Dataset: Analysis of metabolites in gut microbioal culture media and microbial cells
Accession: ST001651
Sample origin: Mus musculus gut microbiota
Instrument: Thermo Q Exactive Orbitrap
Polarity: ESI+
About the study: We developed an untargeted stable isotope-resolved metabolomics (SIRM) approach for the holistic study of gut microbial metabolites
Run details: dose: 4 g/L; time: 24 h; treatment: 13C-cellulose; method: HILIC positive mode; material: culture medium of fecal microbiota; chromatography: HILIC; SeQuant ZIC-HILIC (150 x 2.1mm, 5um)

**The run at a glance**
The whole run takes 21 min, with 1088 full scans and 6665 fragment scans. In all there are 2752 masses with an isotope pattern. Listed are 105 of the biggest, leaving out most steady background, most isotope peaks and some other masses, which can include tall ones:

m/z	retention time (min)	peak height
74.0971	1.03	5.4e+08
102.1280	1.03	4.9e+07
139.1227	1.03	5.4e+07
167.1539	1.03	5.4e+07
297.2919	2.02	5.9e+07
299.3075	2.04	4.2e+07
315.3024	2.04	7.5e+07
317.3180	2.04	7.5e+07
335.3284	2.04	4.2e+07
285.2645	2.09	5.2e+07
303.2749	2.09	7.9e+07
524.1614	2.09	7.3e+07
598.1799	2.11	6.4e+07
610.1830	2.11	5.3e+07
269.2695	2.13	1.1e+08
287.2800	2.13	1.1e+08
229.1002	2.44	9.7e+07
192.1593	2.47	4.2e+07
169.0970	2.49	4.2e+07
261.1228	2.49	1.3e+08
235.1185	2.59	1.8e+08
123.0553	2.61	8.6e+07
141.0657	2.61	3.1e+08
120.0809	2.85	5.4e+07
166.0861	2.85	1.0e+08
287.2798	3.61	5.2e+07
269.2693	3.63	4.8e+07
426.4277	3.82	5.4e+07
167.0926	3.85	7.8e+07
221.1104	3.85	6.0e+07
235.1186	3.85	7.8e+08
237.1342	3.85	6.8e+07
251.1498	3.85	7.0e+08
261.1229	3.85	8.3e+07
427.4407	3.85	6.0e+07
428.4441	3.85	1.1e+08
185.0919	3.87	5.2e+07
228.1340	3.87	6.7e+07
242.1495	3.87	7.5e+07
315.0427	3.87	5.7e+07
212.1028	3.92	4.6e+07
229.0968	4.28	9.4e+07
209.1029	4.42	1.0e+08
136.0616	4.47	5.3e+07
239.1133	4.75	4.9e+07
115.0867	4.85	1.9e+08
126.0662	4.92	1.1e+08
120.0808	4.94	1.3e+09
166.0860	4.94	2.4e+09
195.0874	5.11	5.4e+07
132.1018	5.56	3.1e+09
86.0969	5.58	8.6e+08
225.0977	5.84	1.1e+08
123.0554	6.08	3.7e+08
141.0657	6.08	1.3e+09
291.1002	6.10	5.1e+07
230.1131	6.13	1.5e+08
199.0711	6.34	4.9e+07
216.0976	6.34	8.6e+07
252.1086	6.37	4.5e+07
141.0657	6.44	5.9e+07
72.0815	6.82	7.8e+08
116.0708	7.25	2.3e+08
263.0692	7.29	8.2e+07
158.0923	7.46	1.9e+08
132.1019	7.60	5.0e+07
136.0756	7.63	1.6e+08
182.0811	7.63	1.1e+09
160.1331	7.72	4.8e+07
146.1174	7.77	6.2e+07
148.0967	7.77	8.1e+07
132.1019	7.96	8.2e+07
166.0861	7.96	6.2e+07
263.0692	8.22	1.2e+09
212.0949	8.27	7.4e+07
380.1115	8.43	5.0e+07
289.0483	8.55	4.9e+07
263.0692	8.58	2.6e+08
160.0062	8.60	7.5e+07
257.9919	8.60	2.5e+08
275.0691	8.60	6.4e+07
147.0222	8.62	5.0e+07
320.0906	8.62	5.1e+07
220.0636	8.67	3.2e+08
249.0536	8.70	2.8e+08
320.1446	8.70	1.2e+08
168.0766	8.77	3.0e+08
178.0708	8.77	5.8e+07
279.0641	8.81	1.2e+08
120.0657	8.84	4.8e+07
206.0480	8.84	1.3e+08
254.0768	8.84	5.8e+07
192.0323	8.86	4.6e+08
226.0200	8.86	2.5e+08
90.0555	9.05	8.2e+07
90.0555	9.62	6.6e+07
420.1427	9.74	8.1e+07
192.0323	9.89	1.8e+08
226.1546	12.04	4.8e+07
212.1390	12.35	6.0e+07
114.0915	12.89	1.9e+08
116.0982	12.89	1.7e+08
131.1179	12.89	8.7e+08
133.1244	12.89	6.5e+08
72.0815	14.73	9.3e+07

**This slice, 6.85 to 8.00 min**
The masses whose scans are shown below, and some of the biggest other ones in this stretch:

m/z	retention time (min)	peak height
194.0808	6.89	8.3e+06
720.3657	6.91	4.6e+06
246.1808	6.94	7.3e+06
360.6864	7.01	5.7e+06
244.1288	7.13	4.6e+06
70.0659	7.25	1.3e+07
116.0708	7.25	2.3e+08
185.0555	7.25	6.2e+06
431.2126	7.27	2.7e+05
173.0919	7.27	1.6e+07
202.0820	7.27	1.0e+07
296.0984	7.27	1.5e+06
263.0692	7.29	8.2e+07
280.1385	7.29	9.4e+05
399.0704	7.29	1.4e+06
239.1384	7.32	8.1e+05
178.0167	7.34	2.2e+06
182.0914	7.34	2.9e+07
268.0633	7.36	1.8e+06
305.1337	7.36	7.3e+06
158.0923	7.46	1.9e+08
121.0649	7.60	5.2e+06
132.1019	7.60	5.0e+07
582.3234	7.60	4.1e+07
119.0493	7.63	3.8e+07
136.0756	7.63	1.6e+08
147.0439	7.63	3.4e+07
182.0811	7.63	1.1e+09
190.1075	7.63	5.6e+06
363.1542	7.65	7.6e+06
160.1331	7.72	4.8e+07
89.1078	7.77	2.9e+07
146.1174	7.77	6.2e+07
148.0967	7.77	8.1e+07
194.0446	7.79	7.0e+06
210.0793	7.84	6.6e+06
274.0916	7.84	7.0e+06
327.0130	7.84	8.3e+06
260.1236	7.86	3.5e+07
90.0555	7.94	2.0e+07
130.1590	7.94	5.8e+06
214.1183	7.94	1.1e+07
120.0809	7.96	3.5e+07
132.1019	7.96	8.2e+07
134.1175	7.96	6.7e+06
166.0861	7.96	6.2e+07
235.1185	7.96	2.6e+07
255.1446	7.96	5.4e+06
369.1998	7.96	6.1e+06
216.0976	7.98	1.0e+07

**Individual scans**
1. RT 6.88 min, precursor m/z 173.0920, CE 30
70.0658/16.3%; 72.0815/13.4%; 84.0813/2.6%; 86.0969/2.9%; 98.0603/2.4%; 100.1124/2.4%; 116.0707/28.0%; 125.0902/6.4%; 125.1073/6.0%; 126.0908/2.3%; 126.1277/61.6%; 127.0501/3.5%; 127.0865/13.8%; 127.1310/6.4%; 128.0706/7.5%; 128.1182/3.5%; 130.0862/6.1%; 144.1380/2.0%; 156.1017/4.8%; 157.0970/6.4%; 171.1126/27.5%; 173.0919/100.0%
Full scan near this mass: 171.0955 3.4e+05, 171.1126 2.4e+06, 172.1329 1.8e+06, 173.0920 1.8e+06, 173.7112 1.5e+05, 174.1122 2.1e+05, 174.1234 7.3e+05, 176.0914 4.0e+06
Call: C7H13N2O3+; most likely C7H12N2O3 as [M+H]+. No structure assigned.

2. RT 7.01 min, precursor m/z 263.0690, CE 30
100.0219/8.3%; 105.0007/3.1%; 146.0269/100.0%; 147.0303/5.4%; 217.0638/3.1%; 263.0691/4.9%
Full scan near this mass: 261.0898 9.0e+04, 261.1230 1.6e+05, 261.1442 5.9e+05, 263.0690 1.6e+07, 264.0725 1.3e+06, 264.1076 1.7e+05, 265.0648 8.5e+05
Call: C9H15N2O5S+; most likely C9H14N2O5S as [M+H]+. No structure assigned. Class: Carboxylic acids and derivatives.
Assigned peaks: 100.0219 = C4H6NS+; 146.0269 = C5H8NO2S+; 263.0691 = precursor
Chance of each structure for C9H14N2O5S [M+H]+: CC(NC(=O)C1(C)NC(C(=O)O)CS1)C(=O)O (in silico): 0.19; something else: 0.81

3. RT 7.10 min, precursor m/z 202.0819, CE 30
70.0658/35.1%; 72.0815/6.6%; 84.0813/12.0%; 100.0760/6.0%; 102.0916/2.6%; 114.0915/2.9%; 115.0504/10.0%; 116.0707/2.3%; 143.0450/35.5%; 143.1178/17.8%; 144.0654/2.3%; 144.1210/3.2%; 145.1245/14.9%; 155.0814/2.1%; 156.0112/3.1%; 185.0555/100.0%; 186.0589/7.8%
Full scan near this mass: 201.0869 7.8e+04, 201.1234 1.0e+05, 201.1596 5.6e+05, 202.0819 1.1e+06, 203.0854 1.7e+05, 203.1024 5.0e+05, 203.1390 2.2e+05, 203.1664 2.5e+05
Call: Ion formula C7H12N3O4+; adduct and structure open.
Assigned peaks: 70.0658 = C4H8N+; 72.0815 = C4H10N+; 84.0813 = C5H10N+; 100.0760 = C5H10NO+; 115.0504 = C4H7N2O2+ (C3H5NO2 lost); 143.0450 = C5H7N2O3+ (C2H5NO lost); 185.0555 = C7H9N2O4+ (NH3 lost)

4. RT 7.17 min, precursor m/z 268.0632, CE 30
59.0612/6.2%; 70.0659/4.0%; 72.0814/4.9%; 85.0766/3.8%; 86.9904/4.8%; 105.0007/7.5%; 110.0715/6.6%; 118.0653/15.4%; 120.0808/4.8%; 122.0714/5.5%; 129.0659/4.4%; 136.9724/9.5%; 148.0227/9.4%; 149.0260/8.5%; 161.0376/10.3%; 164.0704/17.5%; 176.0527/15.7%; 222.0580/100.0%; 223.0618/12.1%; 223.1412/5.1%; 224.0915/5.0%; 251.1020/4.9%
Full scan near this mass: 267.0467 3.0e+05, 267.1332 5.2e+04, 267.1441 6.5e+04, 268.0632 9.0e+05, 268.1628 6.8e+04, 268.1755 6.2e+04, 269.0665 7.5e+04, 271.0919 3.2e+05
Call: C12H14NO4S+; most likely C12H13NO4S as [M+H]+. No structure assigned. Class: Carboxylic acids and derivatives.
Assigned peaks: 72.0814 = C4H10N+; 86.9904 = C3H3OS+; 105.0007 = C3H5O2S+; 118.0653 = C8H8N+; 120.0808 = C8H10N+; 148.0227 = C8H6NS+; 164.0704 = C9H10NO2+; 176.0527 = C10H10NS+ (C2H4O4 lost); 222.0580 = C11H12NO2S+ (CH2O2 lost); 224.0915 = C11H14NO4+ (CS lost)
Chance of each structure for C12H13NO4S [M+H]+: O=C(O)C1CSC(Cc2ccccc2)(C(=O)O)N1 (in silico): 0.17; O=C(O)C1CSC(C(C(=O)O)c2ccccc2)N1: 0.03; something else: 0.80

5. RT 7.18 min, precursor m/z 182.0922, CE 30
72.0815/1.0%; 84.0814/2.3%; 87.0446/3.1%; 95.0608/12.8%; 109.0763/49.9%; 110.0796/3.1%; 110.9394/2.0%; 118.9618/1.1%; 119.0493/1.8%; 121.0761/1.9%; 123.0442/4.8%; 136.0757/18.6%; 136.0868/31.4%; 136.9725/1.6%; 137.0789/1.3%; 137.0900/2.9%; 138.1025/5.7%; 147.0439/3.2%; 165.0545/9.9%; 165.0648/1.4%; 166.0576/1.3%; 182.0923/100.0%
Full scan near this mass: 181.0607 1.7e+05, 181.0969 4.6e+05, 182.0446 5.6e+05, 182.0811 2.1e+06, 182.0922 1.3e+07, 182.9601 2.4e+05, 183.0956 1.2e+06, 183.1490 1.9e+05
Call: C8H12N3O2+; most likely C8H11N3O2 as [M+H]+. No structure assigned. Class: Carboxylic acids and derivatives.
Assigned peaks: 84.0814 = C5H10N+ (C3H2N2O2 lost); 87.0446 = C4H7O2+ (C4H5N3 lost); 95.0608 = C5H7N2+ (C3H5NO2 lost); 109.0763 = C6H9N2+ (C2H3NO2 lost); 123.0442 = C7H7O2+ (CH5N3 lost); 136.0868 = C7H10N3+ (CH2O2 lost); 138.1025 = C7H12N3+ (CO2 lost); 182.0923 = precursor
Chance of each structure for C8H11N3O2 [M+H]+: CC1NC(C(=O)O)Cc2[nH]cnc21: 0.13; Cn1cnc2c1CC(C(=O)O)NC2: 0.08; CC1(C(=O)O)Cc2nc[nH]c2CN1: 0.03; something else: 0.76

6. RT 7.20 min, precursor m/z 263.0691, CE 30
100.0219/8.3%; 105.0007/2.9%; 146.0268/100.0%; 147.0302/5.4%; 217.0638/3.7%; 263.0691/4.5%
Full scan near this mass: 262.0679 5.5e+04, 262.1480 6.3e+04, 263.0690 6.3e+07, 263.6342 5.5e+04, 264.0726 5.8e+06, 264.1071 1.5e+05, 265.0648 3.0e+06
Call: C9H15N2O5S+; most likely C9H14N2O5S as [M+H]+. No structure assigned. Class: Carboxylic acids and derivatives.
Assigned peaks: 100.0219 = C4H6NS+; 146.0268 = C5H8NO2S+; 263.0691 = precursor
Chance of each structure for C9H14N2O5S [M+H]+: CC(NC(=O)C1(C)NC(C(=O)O)CS1)C(=O)O (in silico): 0.19; something else: 0.81

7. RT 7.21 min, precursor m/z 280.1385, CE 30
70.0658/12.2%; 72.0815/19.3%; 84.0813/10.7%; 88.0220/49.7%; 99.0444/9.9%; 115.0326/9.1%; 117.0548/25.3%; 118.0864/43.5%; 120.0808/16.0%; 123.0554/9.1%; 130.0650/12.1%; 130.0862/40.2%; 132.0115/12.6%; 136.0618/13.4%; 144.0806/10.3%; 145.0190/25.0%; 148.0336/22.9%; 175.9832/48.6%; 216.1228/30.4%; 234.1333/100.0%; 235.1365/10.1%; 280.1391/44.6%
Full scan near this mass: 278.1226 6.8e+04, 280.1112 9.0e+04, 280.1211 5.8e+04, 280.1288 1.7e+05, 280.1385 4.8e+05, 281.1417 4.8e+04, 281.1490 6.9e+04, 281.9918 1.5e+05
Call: C11H22NO7+; most likely C11H21NO7 as [M+H]+. No structure assigned. Class: Carboxylic acids and derivatives.
Assigned peaks: 70.0658 = C4H8N+; 72.0815 = C4H10N+; 84.0813 = C5H10N+; 99.0444 = C5H7O2+; 117.0548 = C5H9O3+; 118.0864 = C5H12NO2+; 120.0808 = C8H10N+; 130.0650 = C9H8N+; 130.0862 = C6H12NO2+; 144.0806 = C10H10N+; 216.1228 = C10H18NO4+ (CH2O2 + H2O lost); 234.1333 = C10H20NO5+ (CH2O2 lost); 280.1391 = precursor

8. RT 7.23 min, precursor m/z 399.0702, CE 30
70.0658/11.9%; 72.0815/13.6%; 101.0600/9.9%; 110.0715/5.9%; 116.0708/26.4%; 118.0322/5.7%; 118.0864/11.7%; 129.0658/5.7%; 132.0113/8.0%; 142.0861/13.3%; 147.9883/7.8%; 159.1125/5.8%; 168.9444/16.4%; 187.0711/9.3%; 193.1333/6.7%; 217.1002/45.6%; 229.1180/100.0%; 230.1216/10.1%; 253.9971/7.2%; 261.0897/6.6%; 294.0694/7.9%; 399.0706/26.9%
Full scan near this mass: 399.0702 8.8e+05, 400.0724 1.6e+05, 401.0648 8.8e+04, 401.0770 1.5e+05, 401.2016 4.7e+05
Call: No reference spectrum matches. Formula candidates: C12H19N2O11S+ 0.80. If right, neutral C12H18N2O11S, [M+H]+. Assuming C12H19N2O11S+: peaks explained: 253.9971 C6H8NO8S+, 229.1180 C10H17N2O4+, 187.0711 C7H11N2O4+, 168.9444 C2HO7S+, 159.1125 C7H15N2O2+, 147.9883 C3H2NO6+, 142.0861 C7H12NO2+, 132.0113 C4H6NO2S+, 129.0658 C5H9N2O2+, 118.0864 C5H12NO2+, 118.0322 C4H8NOS+, 116.0708 C5H10NO2+, 101.0600 C5H9O2+, 72.0815 C4H10N+, 70.0658 C4H8N+.

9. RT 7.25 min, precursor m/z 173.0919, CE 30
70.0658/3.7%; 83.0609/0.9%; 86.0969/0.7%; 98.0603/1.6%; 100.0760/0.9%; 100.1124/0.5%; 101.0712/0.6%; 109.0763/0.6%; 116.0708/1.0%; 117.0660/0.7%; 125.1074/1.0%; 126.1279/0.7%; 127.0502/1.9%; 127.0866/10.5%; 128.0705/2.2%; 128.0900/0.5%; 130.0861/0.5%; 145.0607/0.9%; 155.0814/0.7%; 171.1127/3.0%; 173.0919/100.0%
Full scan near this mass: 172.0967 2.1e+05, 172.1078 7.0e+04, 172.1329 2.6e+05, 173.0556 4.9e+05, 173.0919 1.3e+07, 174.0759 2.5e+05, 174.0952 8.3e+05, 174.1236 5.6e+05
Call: C7H13N2O3+; most likely C7H12N2O3 as [M+H]+. No structure assigned. Class: Carboxylic acids and derivatives.
Assigned peaks: 70.0658 = C4H8N+; 83.0609 = C4H7N2+ (C3H6O3 lost); 86.0969 = C5H12N+ (C2HNO3 lost); 98.0603 = C5H8NO+ (C2H5NO2 lost); 100.0760 = C5H10NO+ (C2H3NO2 lost); 101.0712 = C4H9N2O+ (C3H4O2 lost); 109.0763 = C6H9N2+ (CH2O2 + H2O lost); 116.0708 = C5H10NO2+ (C2H3NO lost); 117.0660 = C4H9N2O2+ (C3H4O lost); 127.0502 = C5H7N2O2+ (C2H6O lost); 127.0866 = C6H11N2O+ (CH2O2 lost); 128.0705 = C6H10NO2+ (CH3NO lost); 130.0861 = C6H12NO2+ (HNCO lost); 145.0607 = C5H9N2O3+ (C2H4 lost); 155.0814 = C7H11N2O2+ (H2O lost); 173.0919 = precursor

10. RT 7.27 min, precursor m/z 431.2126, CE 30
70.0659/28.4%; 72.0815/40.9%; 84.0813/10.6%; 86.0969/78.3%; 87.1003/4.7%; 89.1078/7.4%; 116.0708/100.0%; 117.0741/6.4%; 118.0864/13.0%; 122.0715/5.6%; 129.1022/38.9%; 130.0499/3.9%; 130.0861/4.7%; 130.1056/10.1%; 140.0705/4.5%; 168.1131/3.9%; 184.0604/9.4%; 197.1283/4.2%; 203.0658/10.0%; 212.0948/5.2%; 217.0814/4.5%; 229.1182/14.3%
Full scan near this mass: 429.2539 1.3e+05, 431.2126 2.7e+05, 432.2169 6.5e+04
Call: C18H31N4O8+; most likely C18H30N4O8 as [M+H]+. No structure assigned.
Assigned peaks: 70.0659 = C4H8N+; 72.0815 = C4H10N+; 84.0813 = C5H10N+; 86.0969 = C5H12N+; 89.1078 = C4H13N2+; 116.0708 = C5H10NO2+; 118.0864 = C5H12NO2+; 122.0715 = C6H8N3+; 129.1022 = C6H13N2O+; 130.0861 = C6H12NO2+; 140.0705 = C7H10NO2+; 184.0604 = C8H10NO4+; 197.1283 = C10H17N2O2+; 203.0658 = C7H11N2O5+; 217.0814 = C8H13N2O5+; 229.1182 = C10H17N2O4+
Chance of each structure for C18H30N4O8 [M+H]+: CC(C)CC(NC(=O)C(CC(=O)O)NC(=O)C(N)CO)C(=O)N1CCCC1C(=O)O (in silico): 0.09; CCC(C)C(NC(=O)C(CC(=O)O)NC(=O)C(N)CO)C(=O)N1CCCC1C(=O)O (in silico): 0.03; something else: 0.88

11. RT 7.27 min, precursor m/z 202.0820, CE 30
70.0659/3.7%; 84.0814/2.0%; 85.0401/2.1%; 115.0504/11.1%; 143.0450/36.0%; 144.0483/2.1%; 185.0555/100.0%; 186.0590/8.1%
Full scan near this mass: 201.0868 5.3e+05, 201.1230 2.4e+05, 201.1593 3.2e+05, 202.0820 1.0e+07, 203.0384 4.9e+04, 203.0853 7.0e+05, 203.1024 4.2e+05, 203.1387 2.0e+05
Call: Ion formula C7H12N3O4+; adduct and structure open.
Assigned peaks: 115.0504 = C4H7N2O2+ (C3H5NO2 lost); 143.0450 = C5H7N2O3+ (C2H5NO lost); 185.0555 = C7H9N2O4+ (NH3 lost)

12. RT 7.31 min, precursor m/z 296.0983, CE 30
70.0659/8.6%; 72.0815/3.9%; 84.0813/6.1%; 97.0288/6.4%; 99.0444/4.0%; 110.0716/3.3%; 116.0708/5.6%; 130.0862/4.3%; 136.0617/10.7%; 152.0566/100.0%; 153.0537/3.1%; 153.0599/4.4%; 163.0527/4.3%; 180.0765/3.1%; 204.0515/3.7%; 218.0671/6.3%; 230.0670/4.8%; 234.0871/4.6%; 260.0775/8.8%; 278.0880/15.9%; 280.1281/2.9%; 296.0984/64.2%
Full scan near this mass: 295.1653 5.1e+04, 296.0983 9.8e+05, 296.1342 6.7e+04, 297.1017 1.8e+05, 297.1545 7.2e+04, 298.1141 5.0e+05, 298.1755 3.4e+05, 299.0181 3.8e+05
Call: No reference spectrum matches. Formula candidates: C11H14N5O5+ 0.79; C11H22NO4S2+ 0.15. If right, neutral C11H13N5O5, [M+H]+. Assuming C11H14N5O5+: assigned product ions: 278.0880 C11H12N5O4+, 260.0775 C11H10N5O3+, 230.0670 C10H8N5O2+, 218.0671 C9H8N5O2+, 152.0566 C5H6N5O+, 136.0617 C5H6N5+, 116.0708 C5H10NO2+, 97.0288 C5H5O2+, 84.0813 C5H10N+, 70.0659 C4H8N+. Mass differences fit H2O to 278.0880.

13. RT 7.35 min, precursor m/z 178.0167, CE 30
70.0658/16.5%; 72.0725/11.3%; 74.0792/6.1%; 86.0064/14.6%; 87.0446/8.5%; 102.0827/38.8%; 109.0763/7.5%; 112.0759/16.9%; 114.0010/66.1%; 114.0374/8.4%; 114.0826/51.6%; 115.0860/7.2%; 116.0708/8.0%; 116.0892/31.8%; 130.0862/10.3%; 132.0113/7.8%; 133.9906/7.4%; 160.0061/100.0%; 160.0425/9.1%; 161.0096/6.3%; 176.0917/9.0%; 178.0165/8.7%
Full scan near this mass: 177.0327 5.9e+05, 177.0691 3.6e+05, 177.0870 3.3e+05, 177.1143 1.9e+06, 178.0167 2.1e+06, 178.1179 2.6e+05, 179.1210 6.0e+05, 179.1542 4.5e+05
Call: C5H8NO4S+; most likely C5H7NO4S as [M+H]+. No structure assigned.
Assigned peaks: 70.0658 = C4H8N+; 86.0064 = C3H4NS+ (C2H4O4 lost); 87.0446 = C4H7O2+ (CHNO2S lost); 114.0010 = C4H4NOS+ (CH2O2 + H2O lost); 132.0113 = C4H6NO2S+ (CH2O2 lost); 133.9906 = C3H4NO3S+ (C2H4O lost); 160.0061 = C5H6NO3S+ (H2O lost); 178.0165 = precursor
Chance of each structure for C5H7NO4S [M+H]+: Tidiacic, O=C(O)C1CSC(C(=O)O)N1: 0.19; O=C(O)CCC(N=S)C(=O)O (in silico): 0.04; 2-(oxaldehydoylamino)-3-sulfanylpropanoic acid, O=CC(=O)NC(CS)C(=O)O: 0.03; something else: 0.74

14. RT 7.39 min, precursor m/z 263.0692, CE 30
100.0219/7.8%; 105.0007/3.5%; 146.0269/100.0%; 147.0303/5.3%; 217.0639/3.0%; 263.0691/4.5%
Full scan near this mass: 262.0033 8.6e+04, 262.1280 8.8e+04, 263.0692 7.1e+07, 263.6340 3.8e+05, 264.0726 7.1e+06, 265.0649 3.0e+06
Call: C9H15N2O5S+; most likely C9H14N2O5S as [M+H]+. No structure assigned. Class: Carboxylic acids and derivatives.
Assigned peaks: 100.0219 = C4H6NS+; 146.0269 = C5H8NO2S+; 263.0691 = precursor
Chance of each structure for C9H14N2O5S [M+H]+: CC(NC(=O)C1(C)NC(C(=O)O)CS1)C(=O)O (in silico): 0.19; something else: 0.81

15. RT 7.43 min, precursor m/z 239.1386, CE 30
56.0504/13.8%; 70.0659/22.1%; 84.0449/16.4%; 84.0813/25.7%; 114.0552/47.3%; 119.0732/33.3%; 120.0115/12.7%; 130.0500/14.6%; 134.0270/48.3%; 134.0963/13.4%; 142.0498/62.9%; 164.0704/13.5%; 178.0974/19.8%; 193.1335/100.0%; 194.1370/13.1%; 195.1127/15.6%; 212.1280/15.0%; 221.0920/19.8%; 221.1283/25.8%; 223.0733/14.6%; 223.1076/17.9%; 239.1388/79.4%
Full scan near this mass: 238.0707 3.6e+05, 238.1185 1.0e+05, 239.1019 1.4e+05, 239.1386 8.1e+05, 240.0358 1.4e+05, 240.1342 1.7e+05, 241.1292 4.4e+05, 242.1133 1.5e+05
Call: C12H19N2O3+; most likely C12H18N2O3 as [M+H]+. No structure assigned.
Assigned peaks: 56.0504 = C3H6N+; 70.0659 = C4H8N+; 84.0449 = C4H6NO+; 84.0813 = C5H10N+; 114.0552 = C5H8NO2+; 119.0732 = C8H9N+•; 130.0500 = C5H8NO3+; 134.0963 = C9H12N+; 142.0498 = C6H8NO3+ (C6H11N lost); 164.0704 = C9H10NO2+ (C3H9NO lost); 193.1335 = C11H17N2O+ (CH2O2 lost); 195.1127 = C10H15N2O2+ (C2H4O lost); 212.1280 = C11H18NO3+ (HCN lost); 221.1283 = C12H17N2O2+ (H2O lost); 223.1076 = C11H15N2O3+ (CH4 lost); 239.1388 = precursor
Chance of each structure for C12H18N2O3 [M+H]+: NCCCNC(Cc1ccc(O)cc1)C(=O)O: 0.14; something else: 0.86

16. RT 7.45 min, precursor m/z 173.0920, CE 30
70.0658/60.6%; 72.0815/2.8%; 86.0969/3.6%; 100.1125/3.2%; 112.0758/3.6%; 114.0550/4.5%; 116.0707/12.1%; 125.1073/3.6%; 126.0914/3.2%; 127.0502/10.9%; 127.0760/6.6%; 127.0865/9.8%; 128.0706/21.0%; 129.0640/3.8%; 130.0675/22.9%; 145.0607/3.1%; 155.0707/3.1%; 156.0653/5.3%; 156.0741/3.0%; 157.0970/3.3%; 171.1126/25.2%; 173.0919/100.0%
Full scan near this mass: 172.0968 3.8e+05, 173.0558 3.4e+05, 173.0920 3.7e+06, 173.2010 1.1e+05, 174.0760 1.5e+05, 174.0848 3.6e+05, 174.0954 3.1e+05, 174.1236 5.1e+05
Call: Ion formula C7H13N2O3+; adduct and structure open. Class: Carboxylic acids and derivatives. May be an in-source fragment.
Assigned peaks: 70.0658 = C4H8N+; 72.0815 = C4H10N+; 86.0969 = C5H12N+ (C2HNO3 lost); 112.0758 = C6H10NO+ (CH3NO2 lost); 114.0550 = C5H8NO2+ (C2H5NO lost); 116.0707 = C5H10NO2+ (C2H3NO lost); 127.0502 = C5H7N2O2+ (C2H6O lost); 127.0865 = C6H11N2O+ (CH2O2 lost); 128.0706 = C6H10NO2+ (CH3NO lost); 145.0607 = C5H9N2O3+ (C2H4 lost); 156.0653 = C7H10NO3+ (NH3 lost); 173.0919 = precursor

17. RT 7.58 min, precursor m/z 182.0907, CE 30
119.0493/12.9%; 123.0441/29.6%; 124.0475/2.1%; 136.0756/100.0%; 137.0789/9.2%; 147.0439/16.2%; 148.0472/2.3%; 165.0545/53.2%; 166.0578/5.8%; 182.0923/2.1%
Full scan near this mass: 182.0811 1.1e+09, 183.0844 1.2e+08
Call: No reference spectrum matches. No confident formula. Small ions: 136.0756 C8H10NO+, 123.0441 C7H7O2+. Often a marker: 136.0756 (tyrosine immonium); isomers are possible. The spectrum may be mixed.

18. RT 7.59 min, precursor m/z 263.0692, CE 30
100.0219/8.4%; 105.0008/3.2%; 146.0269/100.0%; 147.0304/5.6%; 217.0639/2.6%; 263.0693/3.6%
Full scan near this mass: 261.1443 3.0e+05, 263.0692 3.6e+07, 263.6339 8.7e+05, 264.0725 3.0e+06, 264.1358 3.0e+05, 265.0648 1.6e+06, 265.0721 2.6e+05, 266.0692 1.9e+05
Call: C9H15N2O5S+; most likely C9H14N2O5S as [M+H]+. No structure assigned. Class: Carboxylic acids and derivatives.
Assigned peaks: 100.0219 = C4H6NS+; 146.0269 = C5H8NO2S+; 263.0693 = precursor
Chance of each structure for C9H14N2O5S [M+H]+: CC(NC(=O)C1(C)NC(C(=O)O)CS1)C(=O)O (in silico): 0.19; something else: 0.81

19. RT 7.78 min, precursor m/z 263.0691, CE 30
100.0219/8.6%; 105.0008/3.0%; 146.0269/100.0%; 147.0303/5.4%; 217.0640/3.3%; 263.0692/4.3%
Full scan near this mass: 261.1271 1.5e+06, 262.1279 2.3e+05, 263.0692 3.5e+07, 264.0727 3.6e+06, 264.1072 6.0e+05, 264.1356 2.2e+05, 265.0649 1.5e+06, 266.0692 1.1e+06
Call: C9H15N2O5S+; most likely C9H14N2O5S as [M+H]+. No structure assigned. Class: Carboxylic acids and derivatives.
Assigned peaks: 100.0219 = C4H6NS+; 146.0269 = C5H8NO2S+; 263.0692 = precursor
Chance of each structure for C9H14N2O5S [M+H]+: CC(NC(=O)C1(C)NC(C(=O)O)CS1)C(=O)O (in silico): 0.19; something else: 0.81

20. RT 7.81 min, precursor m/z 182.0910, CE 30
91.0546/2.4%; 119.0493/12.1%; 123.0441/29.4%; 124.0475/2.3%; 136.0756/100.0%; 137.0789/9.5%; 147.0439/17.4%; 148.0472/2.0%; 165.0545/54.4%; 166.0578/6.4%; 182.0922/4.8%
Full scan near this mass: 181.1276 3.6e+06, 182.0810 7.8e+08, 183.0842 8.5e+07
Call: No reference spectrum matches. No confident formula. Small ions: 136.0756 C8H10NO+, 123.0441 C7H7O2+. Often a marker: 136.0756 (tyrosine immonium); isomers are possible. The spectrum may be mixed.

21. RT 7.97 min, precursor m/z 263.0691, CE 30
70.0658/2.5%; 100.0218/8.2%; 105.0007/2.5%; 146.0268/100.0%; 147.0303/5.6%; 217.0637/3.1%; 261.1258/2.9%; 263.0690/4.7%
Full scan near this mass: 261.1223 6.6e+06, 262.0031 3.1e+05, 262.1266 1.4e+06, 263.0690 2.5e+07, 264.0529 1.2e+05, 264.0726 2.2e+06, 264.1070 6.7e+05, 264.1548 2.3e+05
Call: C9H15N2O5S+; most likely C9H14N2O5S as [M+H]+. No structure assigned. Class: Carboxylic acids and derivatives.
Assigned peaks: 100.0218 = C4H6NS+; 146.0268 = C5H8NO2S+; 263.0690 = precursor
Chance of each structure for C9H14N2O5S [M+H]+: CC(NC(=O)C1(C)NC(C(=O)O)CS1)C(=O)O (in silico): 0.19; something else: 0.81

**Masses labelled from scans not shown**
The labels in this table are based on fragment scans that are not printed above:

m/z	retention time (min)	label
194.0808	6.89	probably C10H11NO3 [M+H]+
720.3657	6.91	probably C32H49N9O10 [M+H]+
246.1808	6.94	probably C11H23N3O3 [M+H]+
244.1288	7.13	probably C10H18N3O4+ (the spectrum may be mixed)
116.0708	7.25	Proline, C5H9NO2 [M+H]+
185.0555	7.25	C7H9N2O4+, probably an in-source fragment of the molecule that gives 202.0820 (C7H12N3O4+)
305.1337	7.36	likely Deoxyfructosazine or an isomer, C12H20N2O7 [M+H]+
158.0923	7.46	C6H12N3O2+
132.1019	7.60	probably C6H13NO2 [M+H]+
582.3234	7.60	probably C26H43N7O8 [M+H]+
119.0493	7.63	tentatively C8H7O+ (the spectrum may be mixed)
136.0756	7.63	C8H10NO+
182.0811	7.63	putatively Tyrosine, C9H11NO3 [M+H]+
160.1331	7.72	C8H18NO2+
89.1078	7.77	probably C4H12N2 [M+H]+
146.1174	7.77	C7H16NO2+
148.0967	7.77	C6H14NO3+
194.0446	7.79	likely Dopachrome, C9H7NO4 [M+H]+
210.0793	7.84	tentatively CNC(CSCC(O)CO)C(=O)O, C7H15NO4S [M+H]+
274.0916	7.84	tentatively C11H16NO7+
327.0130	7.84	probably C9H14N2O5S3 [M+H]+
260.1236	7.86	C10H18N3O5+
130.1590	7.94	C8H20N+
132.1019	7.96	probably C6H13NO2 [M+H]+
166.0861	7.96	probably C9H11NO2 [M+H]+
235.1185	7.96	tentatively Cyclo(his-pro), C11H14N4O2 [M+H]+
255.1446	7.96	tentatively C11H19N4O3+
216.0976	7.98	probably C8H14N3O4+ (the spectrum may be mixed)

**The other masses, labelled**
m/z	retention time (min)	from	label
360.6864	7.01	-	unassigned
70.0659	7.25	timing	probably an in-source fragment of the molecule that gives 173.0919 (C7H12N2O3)
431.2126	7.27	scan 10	probably C18H30N4O8 [M+H]+
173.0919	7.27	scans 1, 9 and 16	probably C7H12N2O3 [M+H]+
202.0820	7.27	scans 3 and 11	C7H12N3O4+
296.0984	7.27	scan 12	unassigned
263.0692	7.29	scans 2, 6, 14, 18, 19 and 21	probably C9H14N2O5S [M+H]+
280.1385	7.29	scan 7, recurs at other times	probably C11H21NO7 [M+H]+ (perhaps background, or a peak's tail)
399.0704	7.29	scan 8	unassigned
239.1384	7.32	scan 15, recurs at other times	probably C12H18N2O3 [M+H]+ (perhaps background, or a peak's tail)
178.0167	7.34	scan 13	probably C5H7NO4S [M+H]+
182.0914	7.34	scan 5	probably C8H11N3O2 [M+H]+
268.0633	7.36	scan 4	probably C12H13NO4S [M+H]+
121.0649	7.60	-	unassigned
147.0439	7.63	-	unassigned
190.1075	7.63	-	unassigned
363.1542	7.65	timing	probably [2M+H]+ of the molecule that gives 182.0811 (putatively Tyrosine)
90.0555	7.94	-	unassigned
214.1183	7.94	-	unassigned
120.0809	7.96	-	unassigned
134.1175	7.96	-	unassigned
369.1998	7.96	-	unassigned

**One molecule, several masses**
- At 7.27 min, 2 masses probably come from one molecule, C7H12N2O3: 173.0919 [M+H]+ and 70.0659 fragment.
- At 7.63 min, 2 masses probably come from one molecule, putatively Tyrosine (C9H11NO3): 182.0811 [M+H]+ and 363.1542 [2M+H]+.